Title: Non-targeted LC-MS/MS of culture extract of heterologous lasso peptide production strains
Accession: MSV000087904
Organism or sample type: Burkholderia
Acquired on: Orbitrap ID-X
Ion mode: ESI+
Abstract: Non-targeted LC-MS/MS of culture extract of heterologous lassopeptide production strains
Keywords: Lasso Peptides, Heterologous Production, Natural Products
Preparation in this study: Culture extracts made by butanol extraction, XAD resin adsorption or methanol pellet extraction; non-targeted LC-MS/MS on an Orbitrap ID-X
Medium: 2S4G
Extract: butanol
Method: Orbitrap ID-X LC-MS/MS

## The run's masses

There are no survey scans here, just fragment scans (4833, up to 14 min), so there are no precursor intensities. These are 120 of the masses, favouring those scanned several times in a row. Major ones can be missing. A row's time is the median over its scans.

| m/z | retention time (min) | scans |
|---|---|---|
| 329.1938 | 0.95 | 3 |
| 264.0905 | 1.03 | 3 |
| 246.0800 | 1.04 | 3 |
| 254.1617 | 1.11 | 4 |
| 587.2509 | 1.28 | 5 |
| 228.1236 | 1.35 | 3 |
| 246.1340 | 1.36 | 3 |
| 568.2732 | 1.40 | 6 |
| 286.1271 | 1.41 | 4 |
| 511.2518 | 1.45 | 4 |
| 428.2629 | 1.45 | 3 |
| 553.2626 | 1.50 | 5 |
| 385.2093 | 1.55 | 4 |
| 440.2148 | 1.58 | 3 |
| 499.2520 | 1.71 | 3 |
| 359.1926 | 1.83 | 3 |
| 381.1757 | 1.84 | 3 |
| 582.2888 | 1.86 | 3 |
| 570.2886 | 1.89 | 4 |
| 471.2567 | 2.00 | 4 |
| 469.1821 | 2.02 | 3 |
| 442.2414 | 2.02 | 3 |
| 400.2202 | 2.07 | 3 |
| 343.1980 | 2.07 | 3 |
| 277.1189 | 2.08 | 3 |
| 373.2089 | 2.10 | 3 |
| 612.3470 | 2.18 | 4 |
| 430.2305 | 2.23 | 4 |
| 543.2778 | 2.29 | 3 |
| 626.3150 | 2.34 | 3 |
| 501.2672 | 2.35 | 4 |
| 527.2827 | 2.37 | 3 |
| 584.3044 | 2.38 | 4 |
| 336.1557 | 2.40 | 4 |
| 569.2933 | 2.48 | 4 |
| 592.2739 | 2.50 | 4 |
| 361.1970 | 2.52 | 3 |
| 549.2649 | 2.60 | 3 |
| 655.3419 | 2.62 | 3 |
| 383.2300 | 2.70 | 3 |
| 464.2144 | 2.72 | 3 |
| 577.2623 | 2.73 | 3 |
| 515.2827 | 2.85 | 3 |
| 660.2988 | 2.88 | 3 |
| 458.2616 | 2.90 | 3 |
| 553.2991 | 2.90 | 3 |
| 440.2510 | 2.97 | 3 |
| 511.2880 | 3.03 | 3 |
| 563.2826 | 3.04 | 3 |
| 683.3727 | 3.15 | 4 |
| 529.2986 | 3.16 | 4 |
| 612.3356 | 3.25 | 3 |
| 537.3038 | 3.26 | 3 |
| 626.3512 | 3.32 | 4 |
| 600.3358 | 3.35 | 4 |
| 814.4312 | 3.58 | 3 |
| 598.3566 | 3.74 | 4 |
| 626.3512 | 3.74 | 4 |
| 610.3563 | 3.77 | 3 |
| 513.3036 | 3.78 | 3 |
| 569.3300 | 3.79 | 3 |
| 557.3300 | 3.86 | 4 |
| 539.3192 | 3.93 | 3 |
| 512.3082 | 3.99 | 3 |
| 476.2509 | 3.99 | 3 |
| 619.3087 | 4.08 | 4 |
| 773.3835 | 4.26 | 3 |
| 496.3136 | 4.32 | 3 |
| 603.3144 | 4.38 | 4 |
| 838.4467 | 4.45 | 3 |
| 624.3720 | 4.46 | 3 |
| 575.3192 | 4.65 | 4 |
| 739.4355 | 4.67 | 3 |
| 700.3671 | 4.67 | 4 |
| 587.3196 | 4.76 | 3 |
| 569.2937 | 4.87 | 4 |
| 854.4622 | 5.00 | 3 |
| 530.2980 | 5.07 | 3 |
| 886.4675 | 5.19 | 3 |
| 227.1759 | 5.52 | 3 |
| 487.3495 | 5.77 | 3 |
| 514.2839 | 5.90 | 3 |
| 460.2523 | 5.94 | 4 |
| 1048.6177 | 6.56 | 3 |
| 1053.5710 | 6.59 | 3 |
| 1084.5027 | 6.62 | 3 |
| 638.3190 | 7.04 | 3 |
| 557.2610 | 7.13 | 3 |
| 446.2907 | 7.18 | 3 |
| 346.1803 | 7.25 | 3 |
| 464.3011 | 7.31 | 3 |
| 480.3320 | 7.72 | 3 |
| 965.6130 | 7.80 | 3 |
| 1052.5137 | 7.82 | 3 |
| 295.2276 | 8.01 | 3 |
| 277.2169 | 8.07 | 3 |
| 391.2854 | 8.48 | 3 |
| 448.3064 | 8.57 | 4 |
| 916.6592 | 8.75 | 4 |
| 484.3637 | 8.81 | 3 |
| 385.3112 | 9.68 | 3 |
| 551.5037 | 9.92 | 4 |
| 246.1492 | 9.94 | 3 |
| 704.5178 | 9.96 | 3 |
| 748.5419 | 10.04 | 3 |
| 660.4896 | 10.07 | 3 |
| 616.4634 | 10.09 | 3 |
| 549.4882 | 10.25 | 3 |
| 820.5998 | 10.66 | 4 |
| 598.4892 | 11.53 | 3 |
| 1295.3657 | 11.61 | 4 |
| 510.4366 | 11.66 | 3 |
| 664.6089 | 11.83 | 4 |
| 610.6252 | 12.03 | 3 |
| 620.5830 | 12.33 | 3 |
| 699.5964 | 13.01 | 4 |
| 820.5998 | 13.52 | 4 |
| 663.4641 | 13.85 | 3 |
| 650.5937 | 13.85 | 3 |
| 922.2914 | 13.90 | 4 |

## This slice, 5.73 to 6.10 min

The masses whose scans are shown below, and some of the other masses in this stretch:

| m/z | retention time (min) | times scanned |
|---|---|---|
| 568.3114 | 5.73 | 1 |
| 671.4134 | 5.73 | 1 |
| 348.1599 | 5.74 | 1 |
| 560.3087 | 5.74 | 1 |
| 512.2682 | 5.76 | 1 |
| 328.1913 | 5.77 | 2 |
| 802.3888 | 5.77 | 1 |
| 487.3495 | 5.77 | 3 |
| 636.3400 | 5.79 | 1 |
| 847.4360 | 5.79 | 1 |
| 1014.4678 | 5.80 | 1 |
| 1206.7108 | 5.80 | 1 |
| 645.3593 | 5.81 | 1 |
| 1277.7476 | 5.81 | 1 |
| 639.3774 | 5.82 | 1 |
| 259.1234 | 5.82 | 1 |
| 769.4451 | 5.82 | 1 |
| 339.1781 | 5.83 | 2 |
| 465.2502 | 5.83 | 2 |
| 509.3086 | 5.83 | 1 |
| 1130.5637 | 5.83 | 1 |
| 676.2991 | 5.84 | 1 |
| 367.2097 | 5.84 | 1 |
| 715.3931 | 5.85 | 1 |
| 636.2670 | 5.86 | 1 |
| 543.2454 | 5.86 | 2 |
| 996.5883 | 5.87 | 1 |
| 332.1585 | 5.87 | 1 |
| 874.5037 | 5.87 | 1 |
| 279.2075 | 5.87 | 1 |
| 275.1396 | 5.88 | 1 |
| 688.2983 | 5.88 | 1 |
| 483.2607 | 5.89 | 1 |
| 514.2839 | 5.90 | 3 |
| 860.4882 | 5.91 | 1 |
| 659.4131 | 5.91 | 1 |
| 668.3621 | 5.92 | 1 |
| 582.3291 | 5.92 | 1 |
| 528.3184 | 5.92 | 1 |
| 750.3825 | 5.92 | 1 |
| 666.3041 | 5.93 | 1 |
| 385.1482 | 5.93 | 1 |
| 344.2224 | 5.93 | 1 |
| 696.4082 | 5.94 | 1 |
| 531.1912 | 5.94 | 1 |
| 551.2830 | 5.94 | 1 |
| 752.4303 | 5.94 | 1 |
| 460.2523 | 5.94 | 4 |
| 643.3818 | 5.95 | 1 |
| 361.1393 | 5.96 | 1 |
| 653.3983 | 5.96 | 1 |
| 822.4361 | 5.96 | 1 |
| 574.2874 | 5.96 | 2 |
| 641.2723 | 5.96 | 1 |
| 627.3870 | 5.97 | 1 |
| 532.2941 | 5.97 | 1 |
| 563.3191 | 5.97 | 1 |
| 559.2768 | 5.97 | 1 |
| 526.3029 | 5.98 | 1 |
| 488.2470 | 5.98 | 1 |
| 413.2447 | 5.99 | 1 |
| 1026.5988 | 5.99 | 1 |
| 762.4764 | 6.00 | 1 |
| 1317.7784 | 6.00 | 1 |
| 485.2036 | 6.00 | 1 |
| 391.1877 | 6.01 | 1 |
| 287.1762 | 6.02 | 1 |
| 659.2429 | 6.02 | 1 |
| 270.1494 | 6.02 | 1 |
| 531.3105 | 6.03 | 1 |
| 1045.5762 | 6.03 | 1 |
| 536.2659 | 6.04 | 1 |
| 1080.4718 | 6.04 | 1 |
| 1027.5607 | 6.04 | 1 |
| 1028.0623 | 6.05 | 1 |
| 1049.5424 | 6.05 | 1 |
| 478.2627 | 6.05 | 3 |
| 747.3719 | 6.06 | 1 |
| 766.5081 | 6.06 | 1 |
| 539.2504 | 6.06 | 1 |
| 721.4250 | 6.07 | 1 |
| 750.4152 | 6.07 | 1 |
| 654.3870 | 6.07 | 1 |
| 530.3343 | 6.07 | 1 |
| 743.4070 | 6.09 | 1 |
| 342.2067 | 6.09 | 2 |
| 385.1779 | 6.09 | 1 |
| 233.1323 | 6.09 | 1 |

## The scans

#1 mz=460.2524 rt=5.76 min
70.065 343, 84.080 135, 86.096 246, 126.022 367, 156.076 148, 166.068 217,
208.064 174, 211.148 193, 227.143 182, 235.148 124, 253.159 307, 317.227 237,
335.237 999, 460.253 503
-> Best ion formula, uncertain: C26H38NO4S+.
Annotated peaks: 70.065: C4H8N+ | 84.080: C5H10N+ | 86.096: C5H12N+ | 126.022: C2H8NO3S+ | 166.068: C9H12NS+ | 208.064: C7H14NO4S+ | 211.148: C16H19+ | 227.143: C16H19O+ | 235.148: C18H19+ | 253.159: C18H21O+ | 317.227: C24H29+ | 335.237: C24H31O+ (C2H7NO3S lost) | 460.253: C26H38NO4S+ precursor

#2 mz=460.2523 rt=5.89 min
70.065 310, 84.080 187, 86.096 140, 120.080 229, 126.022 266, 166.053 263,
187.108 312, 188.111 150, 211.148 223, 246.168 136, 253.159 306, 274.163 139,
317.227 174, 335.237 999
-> Best ion formula, uncertain: C26H38NO4S+. This ion alone may not settle the call.
Annotated peaks: 70.065: C4H8N+ | 84.080: C5H10N+ | 86.096: C5H12N+ | 120.080: C8H10N+ | 126.022: C2H8NO3S+ | 166.053: C5H12NO3S+ | 211.148: C16H19+ | 253.159: C18H21O+ | 274.163: C17H24NS+ (C9H14O4 lost) | 317.227: C24H29+ | 335.237: C24H31O+ (C2H7NO3S lost)

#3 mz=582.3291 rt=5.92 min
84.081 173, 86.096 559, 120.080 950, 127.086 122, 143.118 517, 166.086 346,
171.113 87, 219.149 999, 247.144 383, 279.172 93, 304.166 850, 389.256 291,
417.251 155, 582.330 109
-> Best ion formula, uncertain: C31H44N5O6+.
Annotated peaks: 84.081: C5H10N+ | 86.096: C5H12N+ | 120.080: C8H10N+ | 127.086: C6H11N2O+ | 143.118: C7H15N2O+ | 166.086: C9H12NO2+ | 171.113: C8H15N2O2+ | 219.149: C13H19N2O+ | 247.144: C14H19N2O2+ | 304.166: C16H22N3O3+ | 389.256: C21H33N4O3+ (C10H11NO3 lost) | 417.251: C22H33N4O4+ (C9H11NO2 lost) | 582.330: C31H44N5O6+ precursor

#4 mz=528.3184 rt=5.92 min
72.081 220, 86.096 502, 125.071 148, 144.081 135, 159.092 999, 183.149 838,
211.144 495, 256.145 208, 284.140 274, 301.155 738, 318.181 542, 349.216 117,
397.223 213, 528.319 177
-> Likely formula C28H41N5O5 ([M+H]+, ion C28H42N5O5+).
Annotated peaks: 72.081: C4H10N+ | 86.096: C5H12N+ | 125.071: C6H9N2O+ | 144.081: C10H10N+ | 159.092: C10H11N2+ | 183.149: C10H19N2O+ | 211.144: C11H19N2O2+ | 256.145: C15H18N3O+ | 284.140: C16H18N3O2+ | 301.155: C17H21N2O3+ | 318.181: C17H24N3O3+ | 349.216: C24H29O2+ (C4H13N5O3 lost) | 397.223: C22H29N4O3+ (C6H13NO2 lost) | 528.319: C28H42N5O5+ precursor

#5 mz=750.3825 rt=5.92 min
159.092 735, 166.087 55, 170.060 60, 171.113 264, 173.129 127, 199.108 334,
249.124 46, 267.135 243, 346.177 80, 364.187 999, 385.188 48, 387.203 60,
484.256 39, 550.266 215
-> Small ions: 173.129 C8H17N2O2+, 171.113 C8H15N2O2+, 166.087 C9H12NO2+, 159.092 C10H11N2+.

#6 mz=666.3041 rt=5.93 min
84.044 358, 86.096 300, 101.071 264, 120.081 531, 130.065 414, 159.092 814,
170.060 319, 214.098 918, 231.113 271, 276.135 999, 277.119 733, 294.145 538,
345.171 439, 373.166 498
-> Likely formula C36H39N7O6 ([M+H]+, ion C36H40N7O6+). Class: Polypeptides.
Annotated peaks: 84.044: C4H6NO+ | 86.096: C5H12N+ | 101.071: C4H9N2O+ | 120.081: C8H10N+ | 130.065: C9H8N+ | 159.092: C10H11N2+ | 170.060: C11H8NO+ | 214.098: C12H12N3O+ | 231.113: C13H15N2O2+ | 276.135: C14H18N3O3+ | 373.166: C22H21N4O2+
Structure candidates for C36H39N7O6 [M+H]+, most likely first: 0.16 NC(=O)CCC(NC(=O)C(Cc1c[nH]c2ccccc12)NC(=O)C(N)Cc1c[nH]c2ccccc12)C(=O)NC(Cc1ccccc1)C(=O)O (in silico) | 0.84 something else

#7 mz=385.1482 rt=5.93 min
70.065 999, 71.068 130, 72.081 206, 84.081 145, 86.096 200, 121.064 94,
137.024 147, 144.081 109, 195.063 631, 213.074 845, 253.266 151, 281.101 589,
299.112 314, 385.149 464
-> Small ions: 144.081 C10H10N+, 86.096 C5H12N+, 84.081 C5H10N+, 72.081 C4H10N+, 70.065 C4H8N+.

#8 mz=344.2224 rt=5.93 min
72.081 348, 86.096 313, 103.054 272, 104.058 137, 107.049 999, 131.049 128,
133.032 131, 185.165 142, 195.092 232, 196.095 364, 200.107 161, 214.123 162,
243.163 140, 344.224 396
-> Best ion formula, uncertain: C21H30NO3+.
Annotated peaks: 72.081: C4H10N+ | 86.096: C5H12N+ | 103.054: C8H7+ | 107.049: C7H7O+ | 131.049: C9H7O+ | 200.107: C13H14NO+ (C8H16O2 lost) | 214.123: C14H16NO+ (C7H14O2 lost) | 243.163: C16H21NO+• | 344.224: C21H30NO3+ precursor

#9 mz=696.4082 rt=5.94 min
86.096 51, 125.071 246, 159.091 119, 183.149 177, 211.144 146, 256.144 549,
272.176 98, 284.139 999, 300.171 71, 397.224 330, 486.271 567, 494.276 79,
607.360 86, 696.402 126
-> Small ions: 159.091 C10H11N2+, 86.096 C5H12N+. Ranked ion formulas (unconfirmed): C35H58N3O11+, score 0.19.

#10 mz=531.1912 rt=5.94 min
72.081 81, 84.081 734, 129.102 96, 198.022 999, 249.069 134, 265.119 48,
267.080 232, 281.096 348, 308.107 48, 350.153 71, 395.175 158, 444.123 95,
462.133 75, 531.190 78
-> Small ions: 129.102 C6H13N2O+, 84.081 C5H10N+, 72.081 C4H10N+. Ranked ion formulas (unconfirmed): C25H31N4O7S+, score 0.10.

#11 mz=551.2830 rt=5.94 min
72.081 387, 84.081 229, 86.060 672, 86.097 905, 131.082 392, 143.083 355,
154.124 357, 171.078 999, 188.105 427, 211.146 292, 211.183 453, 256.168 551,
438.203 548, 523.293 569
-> Likely formula C25H38N6O8 ([M+H]+, ion C25H39N6O8+). Class: Carboxylic acids and derivatives.
Annotated peaks: 72.081: C4H10N+ | 84.081: C5H10N+ | 86.060: C4H8NO+ | 86.097: C5H12N+ | 131.082: C5H11N2O2+ | 154.124: C9H16NO+ | 256.168: C15H20N4+• | 438.203: C24H28N3O5+

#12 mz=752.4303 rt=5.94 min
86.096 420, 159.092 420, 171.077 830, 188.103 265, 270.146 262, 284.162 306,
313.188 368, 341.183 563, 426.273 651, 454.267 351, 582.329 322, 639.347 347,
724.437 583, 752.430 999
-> C40H56F2N7O5+ fits the precursor's mass; [M+H]+ of C40H55F2N7O5. Structure not assigned.
Annotated peaks: 86.096: C5H12N+ | 159.092: C10H11N2+ | 188.103: C7H14N3O3+ | 582.329: C37H42F2N3O+ | 724.437: C39H56F2N7O4+ (CO lost) | 752.430: C40H56F2N7O5+ precursor

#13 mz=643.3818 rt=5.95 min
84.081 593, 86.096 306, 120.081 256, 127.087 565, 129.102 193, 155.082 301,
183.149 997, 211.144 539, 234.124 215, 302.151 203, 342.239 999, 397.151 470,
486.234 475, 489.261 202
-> Tentatively CCC(C)C(NC(=O)C1CCCN1C(=O)C(Cc1ccccc1)NC(=O)C1CCCN1C(=O)CN)C(=O)NC(CC(C)C)C(=O)O or a related isomer (C33H50N6O7, [M+H]+).
Annotated peaks: 84.081: C5H10N+ | 86.096: C5H12N+ | 120.081: C8H10N+ | 127.087: C6H11N2O+ | 129.102: C6H13N2O+ | 155.082: C7H11N2O2+ | 183.149: C10H19N2O+ | 211.144: C11H19N2O2+ | 234.124: C12H16N3O2+ | 302.151: C16H20N3O3+ | 342.239: C17H32N3O4+ | 397.151: C20H21N4O5+ | 486.234: C24H32N5O6+ (C9H19NO lost) | 489.261: C26H37N2O7+ (C7H14N4 lost)
Structure candidates for C33H50N6O7 [M+H]+, most likely first: 0.13 CCC(C)C(NC(=O)C1CCCN1C(=O)C(Cc1ccccc1)NC(=O)C1CCCN1C(=O)CN)C(=O)NC(CC(C)C)C(=O)O | 0.11 CCC(C)C(NC(=O)C(NC(=O)C1CCCN1C(=O)C(Cc1ccccc1)NC(=O)C1CCCN1C(=O)CN)C(C)CC)C(=O)O | 0.76 something else

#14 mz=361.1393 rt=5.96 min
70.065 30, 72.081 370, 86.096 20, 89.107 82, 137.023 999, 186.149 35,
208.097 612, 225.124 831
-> Best ion formula, uncertain: C18H21N2O6+. This scan alone may not settle the call.
Annotated peaks: 72.081: C4H10N+ | 89.107: C4H13N2+ | 137.023: C7H5O3+ | 208.097: C11H14NO3+ (C7H7NO3 lost) | 225.124: C11H17N2O3+ (C7H4O3 lost)

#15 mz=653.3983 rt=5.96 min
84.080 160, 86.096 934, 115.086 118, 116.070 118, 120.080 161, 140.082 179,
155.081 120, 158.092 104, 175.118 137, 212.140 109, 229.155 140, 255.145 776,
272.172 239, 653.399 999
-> Small ions: 158.092 C6H12N3O2+, 155.081 C7H11N2O2+, 140.082 C6H10N3O+, 120.080 C8H10N+, 116.070 C5H10NO2+, 115.086 C5H11N2O+, 86.096 C5H12N+, 84.080 C5H10N+.

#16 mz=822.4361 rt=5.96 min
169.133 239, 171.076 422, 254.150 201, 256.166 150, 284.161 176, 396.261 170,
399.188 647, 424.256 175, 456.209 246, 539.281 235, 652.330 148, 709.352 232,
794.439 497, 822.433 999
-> Precursor loses CO to 794.439. Small ions: 171.076 C7H11N2O3+, 169.133 C9H17N2O+.

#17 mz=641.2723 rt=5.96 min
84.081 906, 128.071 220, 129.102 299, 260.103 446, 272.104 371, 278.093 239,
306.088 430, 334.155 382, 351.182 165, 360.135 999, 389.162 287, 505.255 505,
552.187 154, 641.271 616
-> Small ions: 129.102 C6H13N2O+, 128.071 C6H10NO2+, 84.081 C5H10N+. Ranked ion formulas (unconfirmed): C34H37N6O7+, score 0.21; C33H41N2O11+, score 0.09.

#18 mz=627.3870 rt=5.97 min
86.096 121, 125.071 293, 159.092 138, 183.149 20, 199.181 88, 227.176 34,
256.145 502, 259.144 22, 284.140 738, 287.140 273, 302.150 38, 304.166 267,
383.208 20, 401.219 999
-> Likely formula C33H50N6O6 ([M+H]+, ion C33H51N6O6+). Class: Polypeptides.
Annotated peaks: 86.096: C5H12N+ | 125.071: C6H9N2O+ | 159.092: C10H11N2+ | 199.181: C11H23N2O+ | 256.145: C15H18N3O+ | 284.140: C16H18N3O2+ | 287.140: C16H19N2O3+ | 304.166: C16H22N3O3+ | 401.219: C21H29N4O4+
Structure candidates for C33H50N6O6 [M+H]+, most likely first: 0.08 CCC(C)C(N)C(=O)NC(C(=O)N1CCCC1C(=O)NC(Cc1c[nH]c2ccccc12)C(=O)NC(C(=O)O)C(C)C)C(C)CC (in silico) | 0.07 CCC(C)C(NC(=O)C(N)CC(C)C)C(=O)N1CCCC1C(=O)NC(Cc1c[nH]c2ccccc12)C(=O)NC(C(=O)O)C(C)C (in silico) | 0.85 something else

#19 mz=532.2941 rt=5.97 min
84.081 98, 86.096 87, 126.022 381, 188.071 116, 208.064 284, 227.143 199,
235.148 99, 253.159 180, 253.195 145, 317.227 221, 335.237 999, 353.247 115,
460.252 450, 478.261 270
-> Likely formula C26H45NO8S ([M+H]+, ion C26H46NO8S+). Class: Steroids and steroid derivatives.
Annotated peaks: 84.081: C5H10N+ | 86.096: C5H12N+ | 126.022: C2H8NO3S+ | 188.071: C11H10NO2+ | 208.064: C7H14NO4S+ | 227.143: C16H19O+ | 235.148: C18H19+ | 253.159: C18H21O+ | 253.195: C19H25+ | 317.227: C24H29+ | 335.237: C24H31O+ | 353.247: C24H33O2+ | 460.252: C26H38NO4S+ | 478.261: C26H40NO5S+ (3 H2O lost)
Structure candidates for C26H45NO8S [M+H]+, most likely first: 0.05 CC(CCC(=O)NCCS(=O)(=O)O)C1CCC2C3C(O)CC4C(O)C(O)CCC4(C)C3CC(O)C12C | 0.04 CC(CCC(=O)NCCS(=O)(=O)O)C1CCC2C3C(O)C(O)C4CC(O)CCC4(C)C3CC(O)C12C (in silico) | 0.04 CC(CCC(=O)NCCS(=O)(=O)O)C1CCC2(O)C3C(O)CC4CC(O)CC(O)C4(C)C3CCC12C | 0.87 something else

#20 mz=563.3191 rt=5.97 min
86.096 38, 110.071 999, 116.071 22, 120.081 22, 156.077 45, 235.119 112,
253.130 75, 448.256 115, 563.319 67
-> Small ions: 110.071 C5H8N3+. Ranked ion formulas (unconfirmed): C27H43N6O7+, score 0.10.

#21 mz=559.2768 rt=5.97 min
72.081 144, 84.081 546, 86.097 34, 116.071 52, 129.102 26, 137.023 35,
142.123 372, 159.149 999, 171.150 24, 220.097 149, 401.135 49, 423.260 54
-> Best ion formula, uncertain: C28H39N4O8+. This ion alone may not settle the call.
Annotated peaks: 72.081: C4H10N+ | 84.081: C5H10N+ | 116.071: C5H10NO2+ | 142.123: C8H16NO+ | 159.149: C8H19N2O+ | 220.097: C12H14NO3+ | 401.135: C20H21N2O7+ (C8H18N2O lost) | 423.260: C21H35N4O5+ (C7H4O3 lost)

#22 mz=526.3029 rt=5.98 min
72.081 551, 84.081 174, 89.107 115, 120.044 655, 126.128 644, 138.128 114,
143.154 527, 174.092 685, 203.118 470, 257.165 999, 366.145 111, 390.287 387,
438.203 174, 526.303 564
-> Small ions: 143.154 C8H19N2+, 138.128 C9H16N+, 126.128 C8H16N+, 89.107 C4H13N2+, 84.081 C5H10N+, 72.081 C4H10N+. Ranked ion formulas (unconfirmed): C28H40N5O5+, score 0.19.

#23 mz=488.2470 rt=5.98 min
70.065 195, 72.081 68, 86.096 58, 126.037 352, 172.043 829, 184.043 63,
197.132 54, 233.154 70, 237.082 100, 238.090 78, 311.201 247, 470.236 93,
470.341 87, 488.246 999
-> Best ion formula, uncertain: C31H30N5O+. Possibly formed in the source.

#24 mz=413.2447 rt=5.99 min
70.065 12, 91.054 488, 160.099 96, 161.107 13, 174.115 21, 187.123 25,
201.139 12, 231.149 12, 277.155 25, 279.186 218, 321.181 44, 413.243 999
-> Ranked ion formulas (unconfirmed): C24H33N2O4+, score 0.60. Top candidate: [M+H]+ of C24H32N2O4. Assuming C24H33N2O4+: peaks explained: 321.181 C17H25N2O4+, 279.186 C19H23N2+, 277.155 C15H21N2O3+, 187.123 C12H15N2+, 91.054 C7H7+.

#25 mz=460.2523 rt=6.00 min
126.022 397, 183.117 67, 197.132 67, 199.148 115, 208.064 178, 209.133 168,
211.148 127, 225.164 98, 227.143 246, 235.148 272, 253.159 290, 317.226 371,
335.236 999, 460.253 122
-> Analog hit: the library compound | CC(CCC(=O)NCCS(=O)(=O)O)C1CCC2C3C(O)CC4CC(=O)CCC4(C)C3CC(O)C12C | [M+H-2H2O]+ | delta -18.0106 | -H2O. That gives C26H38NO4S+. The scaffold is a hypothesis.
Annotated peaks: 126.022: C2H8NO3S+ | 183.117: C14H15+ | 197.132: C15H17+ | 199.148: C15H19+ | 208.064: C7H14NO4S+ | 209.133: C16H17+ | 211.148: C16H19+ | 225.164: C17H21+ | 227.143: C16H19O+ | 235.148: C18H19+ | 253.159: C18H21O+ | 317.226: C24H29+ | 335.236: C24H31O+ (C2H7NO3S lost) | 460.253: C26H38NO4S+ precursor

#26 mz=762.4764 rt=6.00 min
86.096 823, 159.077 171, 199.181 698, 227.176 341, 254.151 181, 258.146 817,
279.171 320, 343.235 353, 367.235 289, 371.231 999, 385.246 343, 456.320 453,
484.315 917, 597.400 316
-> Likely formula C38H63N7O9 ([M+H]+, ion C38H64N7O9+).
Annotated peaks: 86.096: C5H12N+ | 159.077: C6H11N2O3+ | 199.181: C11H23N2O+ | 227.176: C12H23N2O2+ | 254.151: C12H20N3O3+ | 279.171: C15H23N2O3+ | 343.235: C16H31N4O4+
Structure candidates for C38H63N7O9 [M+H]+, most likely first: 0.21 CC(C)CC(N)C(=O)NC(CO)C(=O)NCC(=O)NC(CC(C)C)C(=O)NC(CC(C)C)C(=O)NC(Cc1ccccc1)C(=O)NC(CC(C)C)C(=O)O | 0.79 something else

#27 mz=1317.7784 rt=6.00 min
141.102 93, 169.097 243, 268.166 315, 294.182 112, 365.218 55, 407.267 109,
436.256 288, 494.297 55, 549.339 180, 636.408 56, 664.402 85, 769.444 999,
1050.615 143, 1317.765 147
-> Small ions: 169.097 C8H13N2O2+, 141.102 C7H13N2O+.

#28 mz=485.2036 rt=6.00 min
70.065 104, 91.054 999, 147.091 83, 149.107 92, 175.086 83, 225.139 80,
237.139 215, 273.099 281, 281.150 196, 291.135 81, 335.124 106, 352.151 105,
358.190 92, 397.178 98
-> Likely formula C24H28N4O7 ([M+H]+, ion C24H29N4O7+).
Annotated peaks: 70.065: C4H8N+ | 91.054: C7H7+ | 147.091: C9H11N2+ | 149.107: C9H13N2+ | 175.086: C10H11N2O+ | 225.139: C15H17N2+ | 237.139: C16H17N2+ | 273.099: C13H13N4O3+ | 281.150: C14H21N2O4+ | 291.135: C15H19N2O4+ (C9H10N2O3 lost) | 335.124: C16H19N2O6+ (C8H10N2O lost) | 352.151: C16H22N3O6+ (C8H7NO lost) | 358.190: C23H24N3O+ (CH5NO6 lost)

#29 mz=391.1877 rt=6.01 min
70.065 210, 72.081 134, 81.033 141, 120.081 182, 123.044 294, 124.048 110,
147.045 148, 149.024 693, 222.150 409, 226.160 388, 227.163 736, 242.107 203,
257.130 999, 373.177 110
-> Best ion formula, uncertain: C20H27N2O6+. This scan alone may not settle the call.
Annotated peaks: 70.065: C4H8N+ | 72.081: C4H10N+ | 81.033: C5H5O+ | 120.081: C8H10N+ | 123.044: C7H7O2+ | 147.045: C9H7O2+ | 149.024: C8H5O3+ | 222.150: C13H20NO2+ (C7H7NO4 lost) | 227.163: C13H23O3+ (C7H4N2O3 lost) | 257.130: C15H17N2O2+ (C5H10O4 lost) | 373.177: C20H25N2O5+ (H2O lost)

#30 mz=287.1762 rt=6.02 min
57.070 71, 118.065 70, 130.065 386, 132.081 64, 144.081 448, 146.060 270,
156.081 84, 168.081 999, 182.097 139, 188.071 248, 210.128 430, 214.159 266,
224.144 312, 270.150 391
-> [M+H]+ of C17H22N2O2; best candidate, uncertain: CCCCCC1NC(C(=O)O)Cc2c1[nH]c1ccccc21.
Annotated peaks: 57.070: C4H9+ | 118.065: C8H8N+ (C9H15NO2 lost) | 130.065: C9H8N+ (C8H15NO2 lost) | 132.081: C9H10N+ (C8H13NO2 lost) | 144.081: C10H10N+ (C7H13NO2 lost) | 146.060: C9H8NO+ (C8H15NO lost) | 156.081: C11H10N+ (C6H13NO2 lost) | 168.081: C12H10N+ (C5H13NO2 lost) | 182.097: C13H12N+ (C4H11NO2 lost) | 188.071: C11H10NO2+ (C6H13N lost) | 210.128: C15H16N+ (C2H7NO2 lost) | 214.159: C15H20N+ (C2H3NO2 lost) | 224.144: C16H18N+ (CH5NO2 lost) | 270.150: C17H20NO2+ (NH3 lost)
Structure candidates for C17H22N2O2 [M+H]+, most likely first: 0.69 CCCCCC1NC(C(=O)O)Cc2c1[nH]c1ccccc21 | 0.31 something else

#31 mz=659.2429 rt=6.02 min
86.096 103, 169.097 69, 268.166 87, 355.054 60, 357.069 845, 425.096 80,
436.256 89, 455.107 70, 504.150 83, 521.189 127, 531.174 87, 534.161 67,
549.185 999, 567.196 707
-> Small ions: 169.097 C8H13N2O2+, 86.096 C5H12N+.

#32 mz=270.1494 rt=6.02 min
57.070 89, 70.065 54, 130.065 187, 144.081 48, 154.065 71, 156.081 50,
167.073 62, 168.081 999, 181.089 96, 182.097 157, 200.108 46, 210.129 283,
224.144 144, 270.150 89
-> Elutes with scan 30, and together they fit one molecule, C17H22N2O2, as [M+H]+ there and [M+H-NH3]+ here. The ion is then C17H20NO2+.
Annotated peaks: 57.070: C4H9+ | 70.065: C4H8N+ | 130.065: C9H8N+ (C8H12O2 lost) | 144.081: C10H10N+ (C7H10O2 lost) | 154.065: C11H8N+ (C6H12O2 lost) | 156.081: C11H10N+ (C6H10O2 lost) | 168.081: C12H10N+ (C5H10O2 lost) | 182.097: C13H12N+ (C4H8O2 lost) | 200.108: C13H14NO+ (C4H6O lost) | 210.129: C15H16N+ (C2H4O2 lost) | 224.144: C16H18N+ (CH2O2 lost) | 270.150: C17H20NO2+ precursor

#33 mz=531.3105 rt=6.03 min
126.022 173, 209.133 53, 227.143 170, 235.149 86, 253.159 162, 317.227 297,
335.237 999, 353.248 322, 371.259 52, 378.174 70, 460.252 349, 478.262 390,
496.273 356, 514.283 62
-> Likely formula C26H43NO7S ([M+NH4]+, ion C26H47N2O7S+).
Annotated peaks: 126.022: C2H8NO3S+ | 227.143: C16H19O+ | 235.149: C18H19+ | 371.259: C24H35O3+ | 460.252: C26H38NO4S+ | 478.262: C26H40NO5S+ (2 H2O + NH3 lost) | 496.273: C26H42NO6S+ (H2O + NH3 lost) | 514.283: C26H44NO7S+ (NH3 lost)
Structure candidates for C26H43NO7S [M+NH4]+, most likely first: 0.44 7-oxo-taurodeoxycholate, CC(CCC(=O)NCCS(=O)(=O)O)C1CCC2C3C(=O)CC4CC(O)CCC4(C)C3CC(O)C12C | 0.56 something else

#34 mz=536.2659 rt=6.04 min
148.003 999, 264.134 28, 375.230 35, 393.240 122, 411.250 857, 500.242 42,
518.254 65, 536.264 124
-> Comes out with scan 33, and together they fit one molecule, C26H43NO7S, as [M+NH4]+ there and [M+Na]+ here. Level 2: C26H43NO7S | [M+Na]+ | CC(CCC(=O)NCCS(=O)(=O)O)C1CCC2C3C(O)CC4CC(=O)CCC4(C)C3CC(O)C12C.
Annotated peaks: 411.250: C24H36NaO4+ (C2H7NO3S lost) | 536.264: C26H43NNaO7S+ precursor

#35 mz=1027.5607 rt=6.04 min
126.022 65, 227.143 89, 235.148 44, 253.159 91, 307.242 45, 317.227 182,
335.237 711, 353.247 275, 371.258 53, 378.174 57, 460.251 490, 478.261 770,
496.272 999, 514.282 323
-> Elutes with scan 34, and together they fit one molecule, C26H43NO7S, as [M+Na]+ there and [2M+H]+ here. So this ion is probably C52H87N2O14S2+.
Annotated peaks: 126.022: C2H8NO3S+ | 227.143: C16H19O+ | 371.258: C24H35O3+ | 378.174: C20H28NO4S+ | 460.251: C26H38NO4S+

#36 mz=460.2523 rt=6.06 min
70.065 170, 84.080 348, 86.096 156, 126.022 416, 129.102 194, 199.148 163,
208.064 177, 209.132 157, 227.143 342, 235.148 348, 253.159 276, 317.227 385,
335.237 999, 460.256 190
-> Best ion formula, uncertain: C26H38NO4S+. Possibly formed in the source.
Annotated peaks: 70.065: C4H8N+ | 84.080: C5H10N+ | 86.096: C5H12N+ | 126.022: C2H8NO3S+ | 199.148: C15H19+ | 208.064: C7H14NO4S+ | 209.132: C16H17+ | 227.143: C16H19O+ | 235.148: C18H19+ | 253.159: C18H21O+ | 317.227: C24H29+ | 335.237: C24H31O+ (C2H7NO3S lost) | 460.256: C26H38NO4S+ precursor

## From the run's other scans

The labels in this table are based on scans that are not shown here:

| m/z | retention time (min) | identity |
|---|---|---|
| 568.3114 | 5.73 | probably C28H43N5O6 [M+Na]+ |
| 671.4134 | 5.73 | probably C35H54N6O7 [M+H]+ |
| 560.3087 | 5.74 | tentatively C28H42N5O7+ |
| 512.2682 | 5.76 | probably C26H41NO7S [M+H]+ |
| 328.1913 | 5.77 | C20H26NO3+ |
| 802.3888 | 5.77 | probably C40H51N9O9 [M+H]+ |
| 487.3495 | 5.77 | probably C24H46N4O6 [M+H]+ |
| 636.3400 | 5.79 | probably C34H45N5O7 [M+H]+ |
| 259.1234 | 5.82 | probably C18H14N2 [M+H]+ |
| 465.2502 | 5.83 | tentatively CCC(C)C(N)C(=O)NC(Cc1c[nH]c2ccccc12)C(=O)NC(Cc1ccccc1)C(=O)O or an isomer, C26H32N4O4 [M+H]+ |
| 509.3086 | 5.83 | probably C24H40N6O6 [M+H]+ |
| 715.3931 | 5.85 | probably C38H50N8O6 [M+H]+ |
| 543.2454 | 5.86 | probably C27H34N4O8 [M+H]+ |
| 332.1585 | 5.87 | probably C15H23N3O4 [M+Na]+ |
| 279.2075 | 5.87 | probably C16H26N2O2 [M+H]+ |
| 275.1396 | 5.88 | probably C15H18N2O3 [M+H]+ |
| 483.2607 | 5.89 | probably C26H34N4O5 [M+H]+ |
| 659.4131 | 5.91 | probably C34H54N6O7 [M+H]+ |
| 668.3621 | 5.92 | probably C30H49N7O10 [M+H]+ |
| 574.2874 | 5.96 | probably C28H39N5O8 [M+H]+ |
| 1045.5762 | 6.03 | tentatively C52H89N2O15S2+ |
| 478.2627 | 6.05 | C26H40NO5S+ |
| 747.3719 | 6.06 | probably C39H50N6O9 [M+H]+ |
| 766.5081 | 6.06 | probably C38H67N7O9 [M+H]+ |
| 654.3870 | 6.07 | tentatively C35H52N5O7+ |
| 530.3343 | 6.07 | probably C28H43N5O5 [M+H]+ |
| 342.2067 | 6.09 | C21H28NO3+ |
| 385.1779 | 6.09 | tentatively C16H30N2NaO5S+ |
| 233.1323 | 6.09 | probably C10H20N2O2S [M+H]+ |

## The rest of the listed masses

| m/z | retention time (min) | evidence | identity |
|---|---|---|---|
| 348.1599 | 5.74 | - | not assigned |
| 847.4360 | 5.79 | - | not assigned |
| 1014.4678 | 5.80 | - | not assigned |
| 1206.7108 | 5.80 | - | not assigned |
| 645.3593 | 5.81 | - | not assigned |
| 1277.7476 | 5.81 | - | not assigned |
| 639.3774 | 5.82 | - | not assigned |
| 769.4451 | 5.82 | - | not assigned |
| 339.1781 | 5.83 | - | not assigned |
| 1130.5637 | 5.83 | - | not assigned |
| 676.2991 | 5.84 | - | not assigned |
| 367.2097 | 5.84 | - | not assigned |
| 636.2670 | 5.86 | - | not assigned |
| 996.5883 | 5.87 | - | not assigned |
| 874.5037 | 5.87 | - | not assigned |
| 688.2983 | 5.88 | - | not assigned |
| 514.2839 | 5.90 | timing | probably [M+H-H2O]+ of the molecule that gives 532.2941 (C26H45NO8S) |
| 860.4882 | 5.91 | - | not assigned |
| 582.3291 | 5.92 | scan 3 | tentatively C31H44N5O6+ |
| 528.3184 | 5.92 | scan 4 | probably C28H41N5O5 [M+H]+ |
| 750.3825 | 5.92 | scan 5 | not assigned |
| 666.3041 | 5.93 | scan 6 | probably C36H39N7O6 [M+H]+ |
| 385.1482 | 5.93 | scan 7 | not assigned |
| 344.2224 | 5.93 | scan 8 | tentatively C21H30NO3+ |
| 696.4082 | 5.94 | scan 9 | not assigned |
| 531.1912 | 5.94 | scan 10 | not assigned |
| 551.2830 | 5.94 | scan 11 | probably C25H38N6O8 [M+H]+ |
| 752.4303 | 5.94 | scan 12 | probably C40H55F2N7O5 [M+H]+ |
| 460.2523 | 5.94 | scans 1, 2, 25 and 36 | tentatively C26H38NO4S+ |
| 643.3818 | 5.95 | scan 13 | tentatively CCC(C)C(NC(=O)C1CCCN1C(=O)C(Cc1ccccc1)NC(=O)C1CCCN1C(=O)CN)C(=O)NC(CC(C)C)C(=O)O or an isomer, C33H50N6O7 [M+H]+ |
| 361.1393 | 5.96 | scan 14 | tentatively C18H21N2O6+ |
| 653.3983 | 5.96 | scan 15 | not assigned |
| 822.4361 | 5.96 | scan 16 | not assigned |
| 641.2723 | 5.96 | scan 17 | not assigned |
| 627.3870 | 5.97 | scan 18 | probably C33H50N6O6 [M+H]+ |
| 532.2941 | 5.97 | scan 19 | probably C26H45NO8S [M+H]+ |
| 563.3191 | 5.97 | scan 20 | not assigned |
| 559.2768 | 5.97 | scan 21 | tentatively C28H39N4O8+ |
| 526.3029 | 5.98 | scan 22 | not assigned |
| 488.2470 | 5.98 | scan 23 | tentatively C31H30N5O+ |
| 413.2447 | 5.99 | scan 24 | not assigned |
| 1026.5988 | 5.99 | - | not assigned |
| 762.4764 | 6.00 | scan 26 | probably C38H63N7O9 [M+H]+ |
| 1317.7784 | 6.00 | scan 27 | not assigned |
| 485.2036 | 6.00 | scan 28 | probably C24H28N4O7 [M+H]+ |
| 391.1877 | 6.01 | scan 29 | tentatively C20H27N2O6+ |
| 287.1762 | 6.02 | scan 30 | tentatively CCCCCC1NC(C(=O)O)Cc2c1[nH]c1ccccc21, C17H22N2O2 [M+H]+ |
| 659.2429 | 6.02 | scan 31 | not assigned |
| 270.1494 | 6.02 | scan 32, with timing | probably [M+H-NH3]+ of the molecule that gives 287.1762 (tentatively CCCCCC1NC(C(=O)O)Cc2c1[nH]c1ccccc21) |
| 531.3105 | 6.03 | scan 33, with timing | probably [M+NH4]+ of the molecule that gives 536.2659 (C26H43NO7S) |
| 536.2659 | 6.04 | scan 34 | putatively CC(CCC(=O)NCCS(=O)(=O)O)C1CCC2C3C(O)CC4CC(=O)CCC4(C)C3CC(O)C12C, C26H43NO7S [M+Na]+ |
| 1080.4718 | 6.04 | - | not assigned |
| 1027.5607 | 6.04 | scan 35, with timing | probably [2M+H]+ of the molecule that gives 536.2659 (C26H43NO7S) |
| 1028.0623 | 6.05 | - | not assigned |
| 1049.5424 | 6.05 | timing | probably [2M+Na]+ of the molecule that gives 536.2659 (C26H43NO7S) |
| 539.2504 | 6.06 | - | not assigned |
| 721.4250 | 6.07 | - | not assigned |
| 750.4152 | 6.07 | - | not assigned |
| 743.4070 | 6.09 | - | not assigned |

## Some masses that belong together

- At 5.97 min, 2 masses probably come from one molecule, C26H45NO8S: 532.2941 [M+H]+ and 514.2839 [M+H-H2O]+.
- At 6.02 min, 2 masses probably come from one molecule, tentatively CCCCCC1NC(C(=O)O)Cc2c1[nH]c1ccccc21 (C17H22N2O2): 287.1762 [M+H]+ and 270.1494 [M+H-NH3]+.
- At 6.04 min, 4 masses probably come from one molecule, putatively CC(CCC(=O)NCCS(=O)(=O)O)C1CCC2C3C(O)CC4CC(=O)CCC4(C)C3CC(O)C12C (C26H43NO7S): 536.2659 [M+Na]+, 531.3105 [M+NH4]+, 1027.5607 [2M+H]+ and 1049.5424 [2M+Na]+.